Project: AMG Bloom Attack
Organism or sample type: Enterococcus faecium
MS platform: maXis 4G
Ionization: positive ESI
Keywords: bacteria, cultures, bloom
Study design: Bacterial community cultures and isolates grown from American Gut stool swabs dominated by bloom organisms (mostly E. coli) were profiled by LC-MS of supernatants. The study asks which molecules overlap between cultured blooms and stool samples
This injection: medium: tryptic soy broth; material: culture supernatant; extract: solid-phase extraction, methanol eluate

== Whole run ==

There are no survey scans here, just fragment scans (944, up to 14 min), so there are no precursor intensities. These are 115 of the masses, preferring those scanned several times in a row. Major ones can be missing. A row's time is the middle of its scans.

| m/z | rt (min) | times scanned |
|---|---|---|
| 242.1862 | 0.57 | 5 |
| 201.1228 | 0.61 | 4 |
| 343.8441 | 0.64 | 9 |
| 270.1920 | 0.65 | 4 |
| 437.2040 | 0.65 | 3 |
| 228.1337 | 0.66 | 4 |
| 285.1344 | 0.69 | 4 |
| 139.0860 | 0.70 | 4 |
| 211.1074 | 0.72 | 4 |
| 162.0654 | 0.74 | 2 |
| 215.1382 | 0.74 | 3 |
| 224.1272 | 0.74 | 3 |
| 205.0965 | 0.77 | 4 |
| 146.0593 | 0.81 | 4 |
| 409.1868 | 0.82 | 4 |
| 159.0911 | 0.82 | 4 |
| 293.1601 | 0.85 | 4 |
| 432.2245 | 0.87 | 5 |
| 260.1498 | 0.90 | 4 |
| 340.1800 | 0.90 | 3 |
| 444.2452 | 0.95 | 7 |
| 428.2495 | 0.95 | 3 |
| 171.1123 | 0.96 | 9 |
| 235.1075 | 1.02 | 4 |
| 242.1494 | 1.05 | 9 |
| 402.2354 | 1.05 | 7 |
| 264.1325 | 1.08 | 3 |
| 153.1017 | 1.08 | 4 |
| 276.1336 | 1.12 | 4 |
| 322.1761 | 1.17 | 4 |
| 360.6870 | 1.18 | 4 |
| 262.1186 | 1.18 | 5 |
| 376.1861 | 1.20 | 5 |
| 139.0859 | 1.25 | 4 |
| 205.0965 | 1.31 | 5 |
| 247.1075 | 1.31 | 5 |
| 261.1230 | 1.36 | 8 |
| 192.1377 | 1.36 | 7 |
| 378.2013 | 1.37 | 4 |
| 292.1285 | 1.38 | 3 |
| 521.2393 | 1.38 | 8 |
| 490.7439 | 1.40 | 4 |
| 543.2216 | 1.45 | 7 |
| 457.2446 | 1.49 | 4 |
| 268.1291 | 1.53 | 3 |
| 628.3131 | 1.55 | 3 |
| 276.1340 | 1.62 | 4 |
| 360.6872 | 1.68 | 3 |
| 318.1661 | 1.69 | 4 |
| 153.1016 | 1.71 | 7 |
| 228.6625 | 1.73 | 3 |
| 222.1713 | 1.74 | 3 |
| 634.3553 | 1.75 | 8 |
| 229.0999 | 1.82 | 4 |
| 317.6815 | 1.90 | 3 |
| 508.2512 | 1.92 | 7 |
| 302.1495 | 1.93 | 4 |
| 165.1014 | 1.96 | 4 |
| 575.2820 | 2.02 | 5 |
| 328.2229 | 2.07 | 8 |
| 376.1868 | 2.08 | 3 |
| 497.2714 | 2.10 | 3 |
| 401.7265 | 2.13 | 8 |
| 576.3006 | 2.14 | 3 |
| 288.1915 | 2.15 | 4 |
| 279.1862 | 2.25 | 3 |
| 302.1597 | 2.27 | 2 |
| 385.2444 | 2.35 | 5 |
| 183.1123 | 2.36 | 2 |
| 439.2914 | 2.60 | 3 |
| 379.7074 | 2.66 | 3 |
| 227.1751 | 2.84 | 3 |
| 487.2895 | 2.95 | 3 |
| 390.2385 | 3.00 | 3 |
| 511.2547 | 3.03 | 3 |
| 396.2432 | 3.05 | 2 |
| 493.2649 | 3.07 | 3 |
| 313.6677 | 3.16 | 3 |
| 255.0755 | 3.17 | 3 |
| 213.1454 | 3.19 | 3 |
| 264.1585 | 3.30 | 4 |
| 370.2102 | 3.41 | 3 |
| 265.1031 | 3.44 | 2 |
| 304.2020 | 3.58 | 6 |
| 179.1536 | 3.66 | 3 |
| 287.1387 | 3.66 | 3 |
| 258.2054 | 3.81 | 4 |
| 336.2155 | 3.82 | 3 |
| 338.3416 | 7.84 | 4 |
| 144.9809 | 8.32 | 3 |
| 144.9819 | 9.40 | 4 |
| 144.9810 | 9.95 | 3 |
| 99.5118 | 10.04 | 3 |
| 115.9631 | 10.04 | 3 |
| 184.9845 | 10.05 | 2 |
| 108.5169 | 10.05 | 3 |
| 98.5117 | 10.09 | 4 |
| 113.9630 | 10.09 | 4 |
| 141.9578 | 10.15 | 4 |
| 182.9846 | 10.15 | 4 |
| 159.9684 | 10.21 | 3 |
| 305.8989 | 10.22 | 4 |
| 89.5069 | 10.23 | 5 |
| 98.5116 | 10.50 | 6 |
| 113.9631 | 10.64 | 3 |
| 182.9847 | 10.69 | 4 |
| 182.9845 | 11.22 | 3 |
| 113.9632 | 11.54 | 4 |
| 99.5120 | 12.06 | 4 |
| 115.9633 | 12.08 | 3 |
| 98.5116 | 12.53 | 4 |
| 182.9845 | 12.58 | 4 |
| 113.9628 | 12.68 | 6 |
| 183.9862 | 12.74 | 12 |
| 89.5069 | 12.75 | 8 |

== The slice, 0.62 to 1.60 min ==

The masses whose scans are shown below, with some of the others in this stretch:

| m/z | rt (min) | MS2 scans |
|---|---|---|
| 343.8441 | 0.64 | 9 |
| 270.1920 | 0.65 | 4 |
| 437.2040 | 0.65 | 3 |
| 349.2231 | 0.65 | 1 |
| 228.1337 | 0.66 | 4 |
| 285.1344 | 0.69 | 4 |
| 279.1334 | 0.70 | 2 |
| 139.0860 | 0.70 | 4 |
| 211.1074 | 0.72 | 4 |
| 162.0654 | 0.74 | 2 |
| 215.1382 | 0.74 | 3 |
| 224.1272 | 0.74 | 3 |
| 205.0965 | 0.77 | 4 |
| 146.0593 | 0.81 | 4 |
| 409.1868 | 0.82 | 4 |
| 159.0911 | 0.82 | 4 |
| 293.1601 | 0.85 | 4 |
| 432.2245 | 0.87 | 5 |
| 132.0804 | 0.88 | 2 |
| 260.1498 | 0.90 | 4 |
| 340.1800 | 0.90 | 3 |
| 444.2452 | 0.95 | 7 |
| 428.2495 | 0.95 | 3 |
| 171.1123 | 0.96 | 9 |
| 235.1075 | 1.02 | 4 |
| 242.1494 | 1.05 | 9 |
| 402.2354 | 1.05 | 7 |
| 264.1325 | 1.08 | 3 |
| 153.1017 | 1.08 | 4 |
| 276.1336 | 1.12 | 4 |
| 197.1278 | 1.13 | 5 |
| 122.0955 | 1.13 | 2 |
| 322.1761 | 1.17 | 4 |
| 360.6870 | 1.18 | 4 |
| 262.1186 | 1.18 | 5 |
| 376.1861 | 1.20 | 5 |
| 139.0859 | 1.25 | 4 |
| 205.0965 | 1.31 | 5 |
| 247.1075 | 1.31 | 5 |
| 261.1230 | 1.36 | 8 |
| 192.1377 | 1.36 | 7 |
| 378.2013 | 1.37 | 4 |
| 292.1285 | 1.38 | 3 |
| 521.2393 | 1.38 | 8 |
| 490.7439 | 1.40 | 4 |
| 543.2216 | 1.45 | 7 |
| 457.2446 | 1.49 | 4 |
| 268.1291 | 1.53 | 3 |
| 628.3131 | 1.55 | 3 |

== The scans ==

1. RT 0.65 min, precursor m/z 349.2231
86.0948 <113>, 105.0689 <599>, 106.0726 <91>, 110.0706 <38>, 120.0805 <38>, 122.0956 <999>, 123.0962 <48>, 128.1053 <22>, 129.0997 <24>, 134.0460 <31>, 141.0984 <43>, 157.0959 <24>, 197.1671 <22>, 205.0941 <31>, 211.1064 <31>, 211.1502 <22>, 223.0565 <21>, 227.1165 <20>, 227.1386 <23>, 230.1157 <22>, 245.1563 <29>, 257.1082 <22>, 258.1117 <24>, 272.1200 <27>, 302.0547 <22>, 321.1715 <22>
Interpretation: Ion formula probably C18H29N4O3+.
Peak assignments: 122.0956 C8H12N+ | 105.0689 C8H9+ | 86.0948 C5H12N+

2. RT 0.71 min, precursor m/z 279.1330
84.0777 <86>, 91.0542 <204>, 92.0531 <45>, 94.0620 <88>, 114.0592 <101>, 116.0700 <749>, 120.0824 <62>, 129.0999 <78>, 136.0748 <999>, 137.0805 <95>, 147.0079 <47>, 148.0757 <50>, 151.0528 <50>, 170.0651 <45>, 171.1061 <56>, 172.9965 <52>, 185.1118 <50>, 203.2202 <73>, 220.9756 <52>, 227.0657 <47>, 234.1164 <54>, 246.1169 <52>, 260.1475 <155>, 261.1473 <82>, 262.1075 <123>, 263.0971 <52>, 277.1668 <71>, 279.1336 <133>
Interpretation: [M+H]+ of C14H18N2O4; probably tyrosyl-proline, NC(Cc1ccc(O)cc1)C(=O)N1CCCC1C(=O)O or a near isomer. Likely class: Carboxylic acids and derivatives.
Peak assignments: 279.1336 C14H19N2O4+ precursor | 262.1075 C14H16NO4+ (loss of NH3) | 151.0528 C12H7+ | 148.0757 C9H10NO+ | 136.0748 C8H10NO+ | 129.0999 C6H13N2O+ | 116.0700 C5H10NO2+ | 91.0542 C7H7+
Possible structures for C14H18N2O4 [M+H]+ (probability): tyrosyl-proline, NC(Cc1ccc(O)cc1)C(=O)N1CCCC1C(=O)O: 0.43 | something else: 0.57

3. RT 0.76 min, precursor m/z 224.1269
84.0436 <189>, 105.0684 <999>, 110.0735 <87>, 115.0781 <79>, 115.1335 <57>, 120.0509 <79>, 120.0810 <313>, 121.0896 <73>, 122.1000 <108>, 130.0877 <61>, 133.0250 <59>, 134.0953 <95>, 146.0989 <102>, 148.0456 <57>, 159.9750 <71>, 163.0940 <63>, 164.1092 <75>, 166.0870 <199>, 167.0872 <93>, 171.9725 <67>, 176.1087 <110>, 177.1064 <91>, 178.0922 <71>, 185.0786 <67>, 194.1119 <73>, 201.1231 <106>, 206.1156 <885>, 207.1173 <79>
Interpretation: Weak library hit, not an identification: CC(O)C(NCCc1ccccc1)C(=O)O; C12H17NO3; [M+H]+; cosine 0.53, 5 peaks. Tentative formulas, best first: C12H18NO3+ 0.94. If right, neutral C12H17NO3, [M+H]+. If C12H18NO3+: peaks explained: 206.1156 C12H16NO2+, 166.0870 C9H12NO2+, 134.0953 C9H12N+, 120.0810 C8H10N+, 105.0684 C8H9+, 84.0436 C4H6NO+. Losses from the precursor: H2O to 206.1156.

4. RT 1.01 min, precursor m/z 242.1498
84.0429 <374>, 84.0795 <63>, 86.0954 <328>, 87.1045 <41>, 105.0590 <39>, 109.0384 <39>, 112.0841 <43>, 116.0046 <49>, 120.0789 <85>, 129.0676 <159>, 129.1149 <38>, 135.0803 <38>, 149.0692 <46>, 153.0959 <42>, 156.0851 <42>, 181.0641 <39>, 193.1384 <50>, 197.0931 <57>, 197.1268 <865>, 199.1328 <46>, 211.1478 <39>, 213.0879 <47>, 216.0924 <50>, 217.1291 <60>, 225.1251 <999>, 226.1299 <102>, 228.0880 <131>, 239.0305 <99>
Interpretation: Ion formula C11H20N3O3+; adduct and structure open. Likely class: Carboxylic acids and derivatives.
Peak assignments: 197.1268 C10H17N2O2+ (loss of CH3NO) | 197.0931 C9H13N2O3+ (loss of C2H7N) | 149.0692 C8H9N2O+ | 129.0676 C10H9+ | 120.0789 C8H10N+ | 86.0954 C5H12N+ | 84.0795 C5H10N+ | 84.0429 C4H6NO+

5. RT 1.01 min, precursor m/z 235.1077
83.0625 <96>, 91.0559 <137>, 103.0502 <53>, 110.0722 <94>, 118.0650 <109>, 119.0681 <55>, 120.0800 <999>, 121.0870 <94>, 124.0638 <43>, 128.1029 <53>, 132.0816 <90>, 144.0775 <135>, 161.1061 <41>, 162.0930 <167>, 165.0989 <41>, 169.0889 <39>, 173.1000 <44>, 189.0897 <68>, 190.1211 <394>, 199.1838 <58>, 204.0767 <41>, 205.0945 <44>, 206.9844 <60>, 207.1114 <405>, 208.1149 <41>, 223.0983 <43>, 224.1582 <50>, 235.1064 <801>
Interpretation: Tentatively CYCLO(-PHE-SER), O=C1NC(Cc2ccccc2)C(=O)NC1CO or a related isomer (C12H14N2O3, [M+H]+). Likely class: Carboxylic acids and derivatives.
Peak assignments: 235.1064 C12H15N2O3+ precursor | 207.1114 C11H15N2O2+ (loss of CO) | 205.0945 C11H13N2O2+ (loss of CH2O) | 161.1061 C10H13N2+ (loss of C2H2O3) | 132.0816 C9H10N+ | 120.0800 C8H10N+ | 118.0650 C8H8N+ | 103.0502 C3H7N2O2+

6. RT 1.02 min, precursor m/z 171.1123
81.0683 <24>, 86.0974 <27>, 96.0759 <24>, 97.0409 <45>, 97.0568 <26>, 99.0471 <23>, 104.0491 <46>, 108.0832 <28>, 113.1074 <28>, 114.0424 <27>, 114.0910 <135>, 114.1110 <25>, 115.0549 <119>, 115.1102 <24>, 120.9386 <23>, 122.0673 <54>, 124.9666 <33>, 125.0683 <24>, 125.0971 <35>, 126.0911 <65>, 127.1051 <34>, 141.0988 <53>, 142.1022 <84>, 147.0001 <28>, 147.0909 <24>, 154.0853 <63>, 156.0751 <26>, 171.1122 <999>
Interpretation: Ion formula probably C8H15N2O2+. Possibly formed in the source.

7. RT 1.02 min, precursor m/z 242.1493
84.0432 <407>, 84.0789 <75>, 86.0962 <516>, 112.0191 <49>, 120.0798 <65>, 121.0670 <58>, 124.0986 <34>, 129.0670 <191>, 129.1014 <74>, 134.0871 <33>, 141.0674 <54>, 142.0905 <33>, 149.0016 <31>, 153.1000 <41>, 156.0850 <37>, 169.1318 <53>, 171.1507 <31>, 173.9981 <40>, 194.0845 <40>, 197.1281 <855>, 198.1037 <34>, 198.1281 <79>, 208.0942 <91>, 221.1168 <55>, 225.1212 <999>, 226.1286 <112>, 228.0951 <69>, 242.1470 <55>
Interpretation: Tentatively CC(C)CC1NC(=O)C(CCC(N)=O)NC1=O or a related isomer (C11H19N3O3, [M+H]+). Likely class: Carboxylic acids and derivatives.
Peak assignments: 242.1470 C11H20N3O3+ precursor | 225.1212 C11H17N2O3+ (loss of NH3) | 197.1281 C10H17N2O2+ (loss of CH3NO) | 169.1318 C9H17N2O+ (loss of C2H3NO2) | 153.1000 C8H13N2O+ (loss of C3H7NO2) | 129.1014 C6H13N2O+ | 120.0798 C8H10N+ | 86.0962 C5H12N+ | 84.0789 C5H10N+ | 84.0432 C4H6NO+

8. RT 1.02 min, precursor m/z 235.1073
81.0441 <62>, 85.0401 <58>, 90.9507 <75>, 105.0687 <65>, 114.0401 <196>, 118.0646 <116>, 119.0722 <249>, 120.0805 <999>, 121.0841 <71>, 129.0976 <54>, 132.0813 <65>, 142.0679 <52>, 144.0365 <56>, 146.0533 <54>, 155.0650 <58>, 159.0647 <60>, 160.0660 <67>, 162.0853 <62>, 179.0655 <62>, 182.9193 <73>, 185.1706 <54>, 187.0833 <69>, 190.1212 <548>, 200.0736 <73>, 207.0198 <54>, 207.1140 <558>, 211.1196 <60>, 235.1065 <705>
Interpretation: Ion formula probably C12H15N2O3+.
Peak assignments: 235.1065 C12H15N2O3+ precursor | 132.0813 C9H10N+ | 120.0805 C8H10N+ | 118.0646 C8H8N+ | 105.0687 C8H9+ | 85.0401 C3H5N2O+ | 81.0441 C4H5N2+

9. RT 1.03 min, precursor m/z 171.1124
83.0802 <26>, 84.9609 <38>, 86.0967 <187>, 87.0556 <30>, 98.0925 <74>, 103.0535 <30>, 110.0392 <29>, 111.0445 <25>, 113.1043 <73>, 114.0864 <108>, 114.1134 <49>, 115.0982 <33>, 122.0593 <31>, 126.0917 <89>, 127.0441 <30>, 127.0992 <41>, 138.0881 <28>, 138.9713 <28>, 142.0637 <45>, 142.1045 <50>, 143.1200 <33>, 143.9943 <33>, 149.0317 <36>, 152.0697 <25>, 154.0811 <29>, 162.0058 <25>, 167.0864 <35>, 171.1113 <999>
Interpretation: Ion formula probably C8H15N2O2+. Possibly formed in the source.

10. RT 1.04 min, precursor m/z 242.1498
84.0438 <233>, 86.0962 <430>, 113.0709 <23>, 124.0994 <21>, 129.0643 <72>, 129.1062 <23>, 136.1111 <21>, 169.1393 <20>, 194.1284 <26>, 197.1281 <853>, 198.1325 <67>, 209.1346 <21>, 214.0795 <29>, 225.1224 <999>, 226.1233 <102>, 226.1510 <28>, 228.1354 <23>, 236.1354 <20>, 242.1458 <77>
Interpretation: Tentatively CC(C)CC1NC(=O)C(CCC(N)=O)NC1=O or a related isomer (C11H19N3O3, [M+H]+). Likely class: Carboxylic acids and derivatives.
Peak assignments: 225.1224 C11H17N2O3+ (loss of NH3) | 197.1281 C10H17N2O2+ (loss of CH3NO) | 129.0643 C5H9N2O2+ | 86.0962 C5H12N+ | 84.0438 C4H6NO+

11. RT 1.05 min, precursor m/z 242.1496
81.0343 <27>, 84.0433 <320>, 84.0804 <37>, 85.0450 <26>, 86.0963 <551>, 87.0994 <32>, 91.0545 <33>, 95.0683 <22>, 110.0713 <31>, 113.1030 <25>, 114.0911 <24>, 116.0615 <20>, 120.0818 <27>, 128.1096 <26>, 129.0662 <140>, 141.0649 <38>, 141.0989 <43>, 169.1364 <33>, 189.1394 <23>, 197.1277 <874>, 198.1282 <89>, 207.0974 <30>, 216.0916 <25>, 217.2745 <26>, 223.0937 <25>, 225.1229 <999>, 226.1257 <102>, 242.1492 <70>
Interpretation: Tentatively CC(C)CC1NC(=O)C(CCC(N)=O)NC1=O or a related isomer (C11H19N3O3, [M+H]+). Likely class: Carboxylic acids and derivatives.
Peak assignments: 242.1492 C11H20N3O3+ precursor | 225.1229 C11H17N2O3+ (loss of NH3) | 197.1277 C10H17N2O2+ (loss of CH3NO) | 129.0662 C5H9N2O2+ | 86.0963 C5H12N+ | 84.0433 C4H6NO+

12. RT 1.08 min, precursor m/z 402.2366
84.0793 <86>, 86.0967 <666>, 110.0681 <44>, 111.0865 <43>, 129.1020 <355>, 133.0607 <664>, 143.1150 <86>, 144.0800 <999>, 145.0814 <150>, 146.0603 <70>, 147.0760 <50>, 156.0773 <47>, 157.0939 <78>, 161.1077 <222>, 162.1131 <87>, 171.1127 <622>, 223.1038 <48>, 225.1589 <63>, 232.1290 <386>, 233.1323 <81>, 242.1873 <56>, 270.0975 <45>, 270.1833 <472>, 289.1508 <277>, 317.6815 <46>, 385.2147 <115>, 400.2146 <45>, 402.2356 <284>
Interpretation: Ion C17H32N5O6+, likely [M+H]+ of C17H31N5O6; structure open. This scan alone may not settle the call.
Peak assignments: 402.2356 C17H32N5O6+ precursor | 270.0975 C12H16NO6+ | 232.1290 C9H18N3O4+ | 225.1589 C12H21N2O2+ | 223.1038 C6H15N4O5+ | 171.1127 C8H15N2O2+ | 161.1077 C10H13N2+ | 147.0760 C5H11N2O3+ | 146.0603 C9H8NO+ | 144.0800 C10H10N+ | 133.0607 C4H9N2O3+ | 129.1020 C6H13N2O+ | 86.0967 C5H12N+ | 84.0793 C5H10N+

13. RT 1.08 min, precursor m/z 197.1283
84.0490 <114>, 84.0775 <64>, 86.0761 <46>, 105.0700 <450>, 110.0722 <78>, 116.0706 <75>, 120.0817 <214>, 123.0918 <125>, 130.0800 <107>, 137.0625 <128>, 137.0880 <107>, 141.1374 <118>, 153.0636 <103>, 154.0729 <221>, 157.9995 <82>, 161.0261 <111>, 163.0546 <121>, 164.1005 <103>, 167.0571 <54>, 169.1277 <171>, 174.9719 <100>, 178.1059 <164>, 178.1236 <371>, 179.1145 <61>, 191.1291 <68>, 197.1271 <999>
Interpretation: Ion formula C10H17N2O2+; adduct and structure open. This scan alone may not settle the call.

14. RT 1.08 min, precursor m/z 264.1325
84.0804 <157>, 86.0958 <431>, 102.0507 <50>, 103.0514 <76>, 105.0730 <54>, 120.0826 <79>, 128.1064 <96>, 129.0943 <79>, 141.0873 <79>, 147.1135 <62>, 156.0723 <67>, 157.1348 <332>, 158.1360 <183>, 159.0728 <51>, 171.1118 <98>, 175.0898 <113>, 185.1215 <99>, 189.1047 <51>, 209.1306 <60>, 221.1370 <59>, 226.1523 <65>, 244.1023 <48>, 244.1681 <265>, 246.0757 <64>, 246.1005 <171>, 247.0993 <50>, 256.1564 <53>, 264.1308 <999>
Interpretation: Appears at about the same time as scan 7, and together they fit one molecule, C11H19N3O3, as [M+H]+ there and [M+Na]+ here. So this ion is probably C11H19N3NaO3+.

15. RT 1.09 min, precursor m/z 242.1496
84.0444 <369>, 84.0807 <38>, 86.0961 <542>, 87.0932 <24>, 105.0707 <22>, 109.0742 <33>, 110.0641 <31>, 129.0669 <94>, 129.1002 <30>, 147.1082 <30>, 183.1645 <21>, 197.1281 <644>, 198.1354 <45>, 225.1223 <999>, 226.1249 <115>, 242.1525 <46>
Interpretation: Tentatively CC(C)CC1NC(=O)C(CCC(N)=O)NC1=O or a related isomer (C11H19N3O3, [M+H]+). Likely class: Carboxylic acids and derivatives.
Peak assignments: 225.1223 C11H17N2O3+ (loss of NH3) | 197.1281 C10H17N2O2+ (loss of CH3NO) | 129.0669 C5H9N2O2+ | 86.0961 C5H12N+ | 84.0444 C4H6NO+

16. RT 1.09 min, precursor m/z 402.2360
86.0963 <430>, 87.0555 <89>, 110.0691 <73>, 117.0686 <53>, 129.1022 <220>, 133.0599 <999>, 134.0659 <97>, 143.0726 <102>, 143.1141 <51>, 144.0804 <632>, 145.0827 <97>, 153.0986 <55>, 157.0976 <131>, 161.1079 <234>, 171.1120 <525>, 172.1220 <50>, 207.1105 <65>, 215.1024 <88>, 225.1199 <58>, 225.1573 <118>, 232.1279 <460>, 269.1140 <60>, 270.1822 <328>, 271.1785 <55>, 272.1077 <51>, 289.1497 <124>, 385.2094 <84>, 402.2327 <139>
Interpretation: Ion C17H32N5O6+, likely [M+H]+ of C17H31N5O6; structure open. This scan alone may not settle the call.
Peak assignments: 402.2327 C17H32N5O6+ precursor | 385.2094 C17H29N4O6+ (loss of NH3) | 289.1497 C11H21N4O5+ | 232.1279 C9H18N3O4+ | 215.1024 C9H15N2O4+ | 171.1120 C8H15N2O2+ | 161.1079 C10H13N2+ | 157.0976 C7H13N2O2+ | 144.0804 C10H10N+ | 133.0599 C4H9N2O3+ | 129.1022 C6H13N2O+ | 117.0686 C9H9+ | 110.0691 C5H8N3+ | 87.0555 C3H7N2O+ | 86.0963 C5H12N+

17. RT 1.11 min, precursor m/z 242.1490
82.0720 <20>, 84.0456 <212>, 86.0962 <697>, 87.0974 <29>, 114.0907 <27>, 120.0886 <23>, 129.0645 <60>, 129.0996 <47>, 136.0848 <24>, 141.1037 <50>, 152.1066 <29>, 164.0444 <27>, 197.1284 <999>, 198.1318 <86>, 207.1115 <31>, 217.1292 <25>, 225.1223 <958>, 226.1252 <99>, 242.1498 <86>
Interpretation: Tentatively CC(C)CC1NC(=O)C(CCC(N)=O)NC1=O or a related isomer (C11H19N3O3, [M+H]+). Likely class: Carboxylic acids and derivatives.
Peak assignments: 242.1498 C11H20N3O3+ precursor | 225.1223 C11H17N2O3+ (loss of NH3) | 197.1284 C10H17N2O2+ (loss of CH3NO) | 129.0645 C5H9N2O2+ | 86.0962 C5H12N+ | 84.0456 C4H6NO+

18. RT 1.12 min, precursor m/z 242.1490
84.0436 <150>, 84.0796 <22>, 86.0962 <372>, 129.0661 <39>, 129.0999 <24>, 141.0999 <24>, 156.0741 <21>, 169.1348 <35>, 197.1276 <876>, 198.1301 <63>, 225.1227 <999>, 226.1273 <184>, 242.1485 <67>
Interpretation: Tentatively CC(C)CC1NC(=O)C(CCC(N)=O)NC1=O or a related isomer (C11H19N3O3, [M+H]+). Likely class: Carboxylic acids and derivatives.
Peak assignments: 242.1485 C11H20N3O3+ precursor | 225.1227 C11H17N2O3+ (loss of NH3) | 197.1276 C10H17N2O2+ (loss of CH3NO) | 86.0962 C5H12N+ | 84.0436 C4H6NO+

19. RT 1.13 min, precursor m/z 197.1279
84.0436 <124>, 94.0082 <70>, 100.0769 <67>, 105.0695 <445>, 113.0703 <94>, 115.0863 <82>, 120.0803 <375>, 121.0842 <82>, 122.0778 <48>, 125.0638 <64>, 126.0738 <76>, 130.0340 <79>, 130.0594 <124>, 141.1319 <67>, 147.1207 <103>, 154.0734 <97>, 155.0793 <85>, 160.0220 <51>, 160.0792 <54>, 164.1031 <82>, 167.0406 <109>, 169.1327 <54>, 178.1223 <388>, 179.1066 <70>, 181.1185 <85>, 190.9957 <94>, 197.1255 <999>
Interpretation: Ion formula probably C10H17N2O2+.

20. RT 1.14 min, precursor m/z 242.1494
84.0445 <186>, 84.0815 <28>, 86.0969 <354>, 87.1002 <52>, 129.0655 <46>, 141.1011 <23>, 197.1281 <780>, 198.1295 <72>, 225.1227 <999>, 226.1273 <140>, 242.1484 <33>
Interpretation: Tentatively CC(C)CC1NC(=O)C(CCC(N)=O)NC1=O or a related isomer (C11H19N3O3, [M+H]+). Likely class: Carboxylic acids and derivatives.
Peak assignments: 242.1484 C11H20N3O3+ precursor | 225.1227 C11H17N2O3+ (loss of NH3) | 197.1281 C10H17N2O2+ (loss of CH3NO) | 129.0655 C5H9N2O2+ | 86.0969 C5H12N+ | 84.0445 C4H6NO+

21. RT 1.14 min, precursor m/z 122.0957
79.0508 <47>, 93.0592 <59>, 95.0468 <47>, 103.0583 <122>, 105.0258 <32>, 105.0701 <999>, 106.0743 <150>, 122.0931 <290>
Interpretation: Ion formula C8H12N+; adduct and structure open. Likely class: Benzene and substituted derivatives. This scan alone may not settle the call.
Peak assignments: 105.0701 C8H9+ (loss of NH3)

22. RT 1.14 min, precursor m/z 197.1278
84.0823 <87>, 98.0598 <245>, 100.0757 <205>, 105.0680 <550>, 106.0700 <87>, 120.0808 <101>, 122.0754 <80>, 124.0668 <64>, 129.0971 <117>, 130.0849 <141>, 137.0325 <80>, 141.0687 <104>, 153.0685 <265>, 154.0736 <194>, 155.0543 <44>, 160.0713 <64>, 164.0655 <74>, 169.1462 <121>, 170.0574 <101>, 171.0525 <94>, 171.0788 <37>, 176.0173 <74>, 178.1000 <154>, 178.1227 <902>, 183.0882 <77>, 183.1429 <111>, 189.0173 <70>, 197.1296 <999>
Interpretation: Ion formula probably C10H17N2O2+. This scan alone may not settle the call.

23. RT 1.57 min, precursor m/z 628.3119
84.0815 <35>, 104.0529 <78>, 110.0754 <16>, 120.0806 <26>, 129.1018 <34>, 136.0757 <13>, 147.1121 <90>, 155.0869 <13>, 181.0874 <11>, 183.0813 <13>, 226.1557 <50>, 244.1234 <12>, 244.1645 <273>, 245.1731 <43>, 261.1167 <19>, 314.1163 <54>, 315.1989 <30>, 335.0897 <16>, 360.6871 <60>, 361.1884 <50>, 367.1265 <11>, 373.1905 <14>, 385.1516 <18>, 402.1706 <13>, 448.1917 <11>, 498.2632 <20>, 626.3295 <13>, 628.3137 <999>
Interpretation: Ion C27H46N7O8S+, likely [M+H]+ of C27H45N7O8S; structure open. Likely class: Polypeptides.
Peak assignments: 628.3137 C27H46N7O8S+ precursor | 244.1645 C11H22N3O3+ | 147.1121 C6H15N2O2+ | 136.0757 C8H10NO+ | 129.1018 C6H13N2O+ | 120.0806 C8H10N+ | 104.0529 C4H10NS+ | 84.0815 C5H10N+
Possible structures for C27H45N7O8S [M+H]+ (probability): CSCCC(NC(=O)C(C)NC(=O)C1CCC(=O)N1)C(=O)NC(C)C(=O)N1CCCC1C(=O)NC(CCCCN)C(=O)O (in silico): 0.20 | something else: 0.80

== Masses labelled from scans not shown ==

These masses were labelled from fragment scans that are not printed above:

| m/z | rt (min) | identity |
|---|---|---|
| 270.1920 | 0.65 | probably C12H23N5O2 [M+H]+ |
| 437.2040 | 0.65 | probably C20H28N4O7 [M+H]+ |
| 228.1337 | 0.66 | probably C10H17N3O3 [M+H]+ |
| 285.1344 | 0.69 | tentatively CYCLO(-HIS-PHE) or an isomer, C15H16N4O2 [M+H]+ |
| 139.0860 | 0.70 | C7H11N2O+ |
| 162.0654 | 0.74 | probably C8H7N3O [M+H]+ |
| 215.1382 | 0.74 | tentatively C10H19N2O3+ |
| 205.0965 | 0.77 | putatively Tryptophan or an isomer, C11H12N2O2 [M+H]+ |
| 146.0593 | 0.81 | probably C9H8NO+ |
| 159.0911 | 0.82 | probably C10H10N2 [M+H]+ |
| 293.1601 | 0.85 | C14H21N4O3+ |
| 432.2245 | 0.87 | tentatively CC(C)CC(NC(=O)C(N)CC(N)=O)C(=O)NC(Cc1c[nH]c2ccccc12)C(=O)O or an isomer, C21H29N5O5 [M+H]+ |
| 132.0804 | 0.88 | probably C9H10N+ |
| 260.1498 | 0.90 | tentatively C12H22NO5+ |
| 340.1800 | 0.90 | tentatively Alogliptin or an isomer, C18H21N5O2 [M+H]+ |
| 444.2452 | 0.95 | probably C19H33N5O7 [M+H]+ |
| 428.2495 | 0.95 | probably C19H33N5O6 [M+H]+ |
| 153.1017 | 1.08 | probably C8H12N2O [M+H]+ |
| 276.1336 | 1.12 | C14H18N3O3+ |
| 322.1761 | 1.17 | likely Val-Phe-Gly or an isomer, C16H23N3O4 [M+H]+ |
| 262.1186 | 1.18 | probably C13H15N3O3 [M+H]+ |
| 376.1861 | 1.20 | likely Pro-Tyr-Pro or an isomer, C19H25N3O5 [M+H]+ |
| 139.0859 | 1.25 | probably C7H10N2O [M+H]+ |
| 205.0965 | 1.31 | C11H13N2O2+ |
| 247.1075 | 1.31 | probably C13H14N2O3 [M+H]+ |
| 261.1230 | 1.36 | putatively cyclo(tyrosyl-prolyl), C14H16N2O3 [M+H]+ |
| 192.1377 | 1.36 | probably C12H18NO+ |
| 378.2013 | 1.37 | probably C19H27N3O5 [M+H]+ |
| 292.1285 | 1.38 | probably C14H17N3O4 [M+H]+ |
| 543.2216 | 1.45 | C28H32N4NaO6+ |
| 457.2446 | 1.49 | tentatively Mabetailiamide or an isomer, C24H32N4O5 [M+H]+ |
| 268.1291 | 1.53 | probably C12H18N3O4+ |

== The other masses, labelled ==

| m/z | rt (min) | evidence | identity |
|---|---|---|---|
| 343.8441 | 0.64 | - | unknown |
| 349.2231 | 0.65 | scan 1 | tentatively C18H29N4O3+ |
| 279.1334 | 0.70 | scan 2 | likely tyrosyl-proline or an isomer, C14H18N2O4 [M+H]+ |
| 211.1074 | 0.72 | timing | probably [M+H-NH3]+ of the molecule that gives 228.1337 (C10H17N3O3) |
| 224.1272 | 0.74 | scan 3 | unknown |
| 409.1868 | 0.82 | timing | probably [2M+H]+ of the molecule that gives 205.0965 (putatively Tryptophan or an isomer) |
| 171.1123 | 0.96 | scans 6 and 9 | tentatively C8H15N2O2+ |
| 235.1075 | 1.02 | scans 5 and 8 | tentatively CYCLO(-PHE-SER) or an isomer, C12H14N2O3 [M+H]+ |
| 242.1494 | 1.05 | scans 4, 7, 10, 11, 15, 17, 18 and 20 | tentatively CC(C)CC1NC(=O)C(CCC(N)=O)NC1=O or an isomer, C11H19N3O3 [M+H]+ |
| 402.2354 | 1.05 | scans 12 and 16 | probably C17H31N5O6 [M+H]+ |
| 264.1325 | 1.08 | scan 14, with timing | probably [M+Na]+ of the molecule that gives 242.1494 (tentatively CC(C)CC1NC(=O)C(CCC(N)=O)NC1=O or an isomer) |
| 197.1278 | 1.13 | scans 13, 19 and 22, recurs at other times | probably C10H17N2O2+ (perhaps background, or a peak's tail) |
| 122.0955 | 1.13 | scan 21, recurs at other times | probably C8H12N+ (perhaps background, or a peak's tail) |
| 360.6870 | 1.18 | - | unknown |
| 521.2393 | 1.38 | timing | probably [2M+H]+ of the molecule that gives 261.1230 (putatively cyclo(tyrosyl-prolyl)) |
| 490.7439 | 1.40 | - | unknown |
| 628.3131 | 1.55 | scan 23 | probably C27H45N7O8S [M+H]+ |

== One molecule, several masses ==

- At 0.66 min, 2 masses probably come from one molecule, C10H17N3O3: 228.1337 [M+H]+ and 211.1074 [M+H-NH3]+.
- At 0.77 min, 2 masses probably come from one molecule, putatively Tryptophan or an isomer (C11H12N2O2): 205.0965 [M+H]+ and 409.1868 [2M+H]+.
- At 1.05 min, 2 masses probably come from one molecule, tentatively CC(C)CC1NC(=O)C(CCC(N)=O)NC1=O or an isomer (C11H19N3O3): 242.1494 [M+H]+ and 264.1325 [M+Na]+.
- At 1.36 min, 2 masses probably come from one molecule, putatively cyclo(tyrosyl-prolyl) (C14H16N2O3): 261.1230 [M+H]+ and 521.2393 [2M+H]+.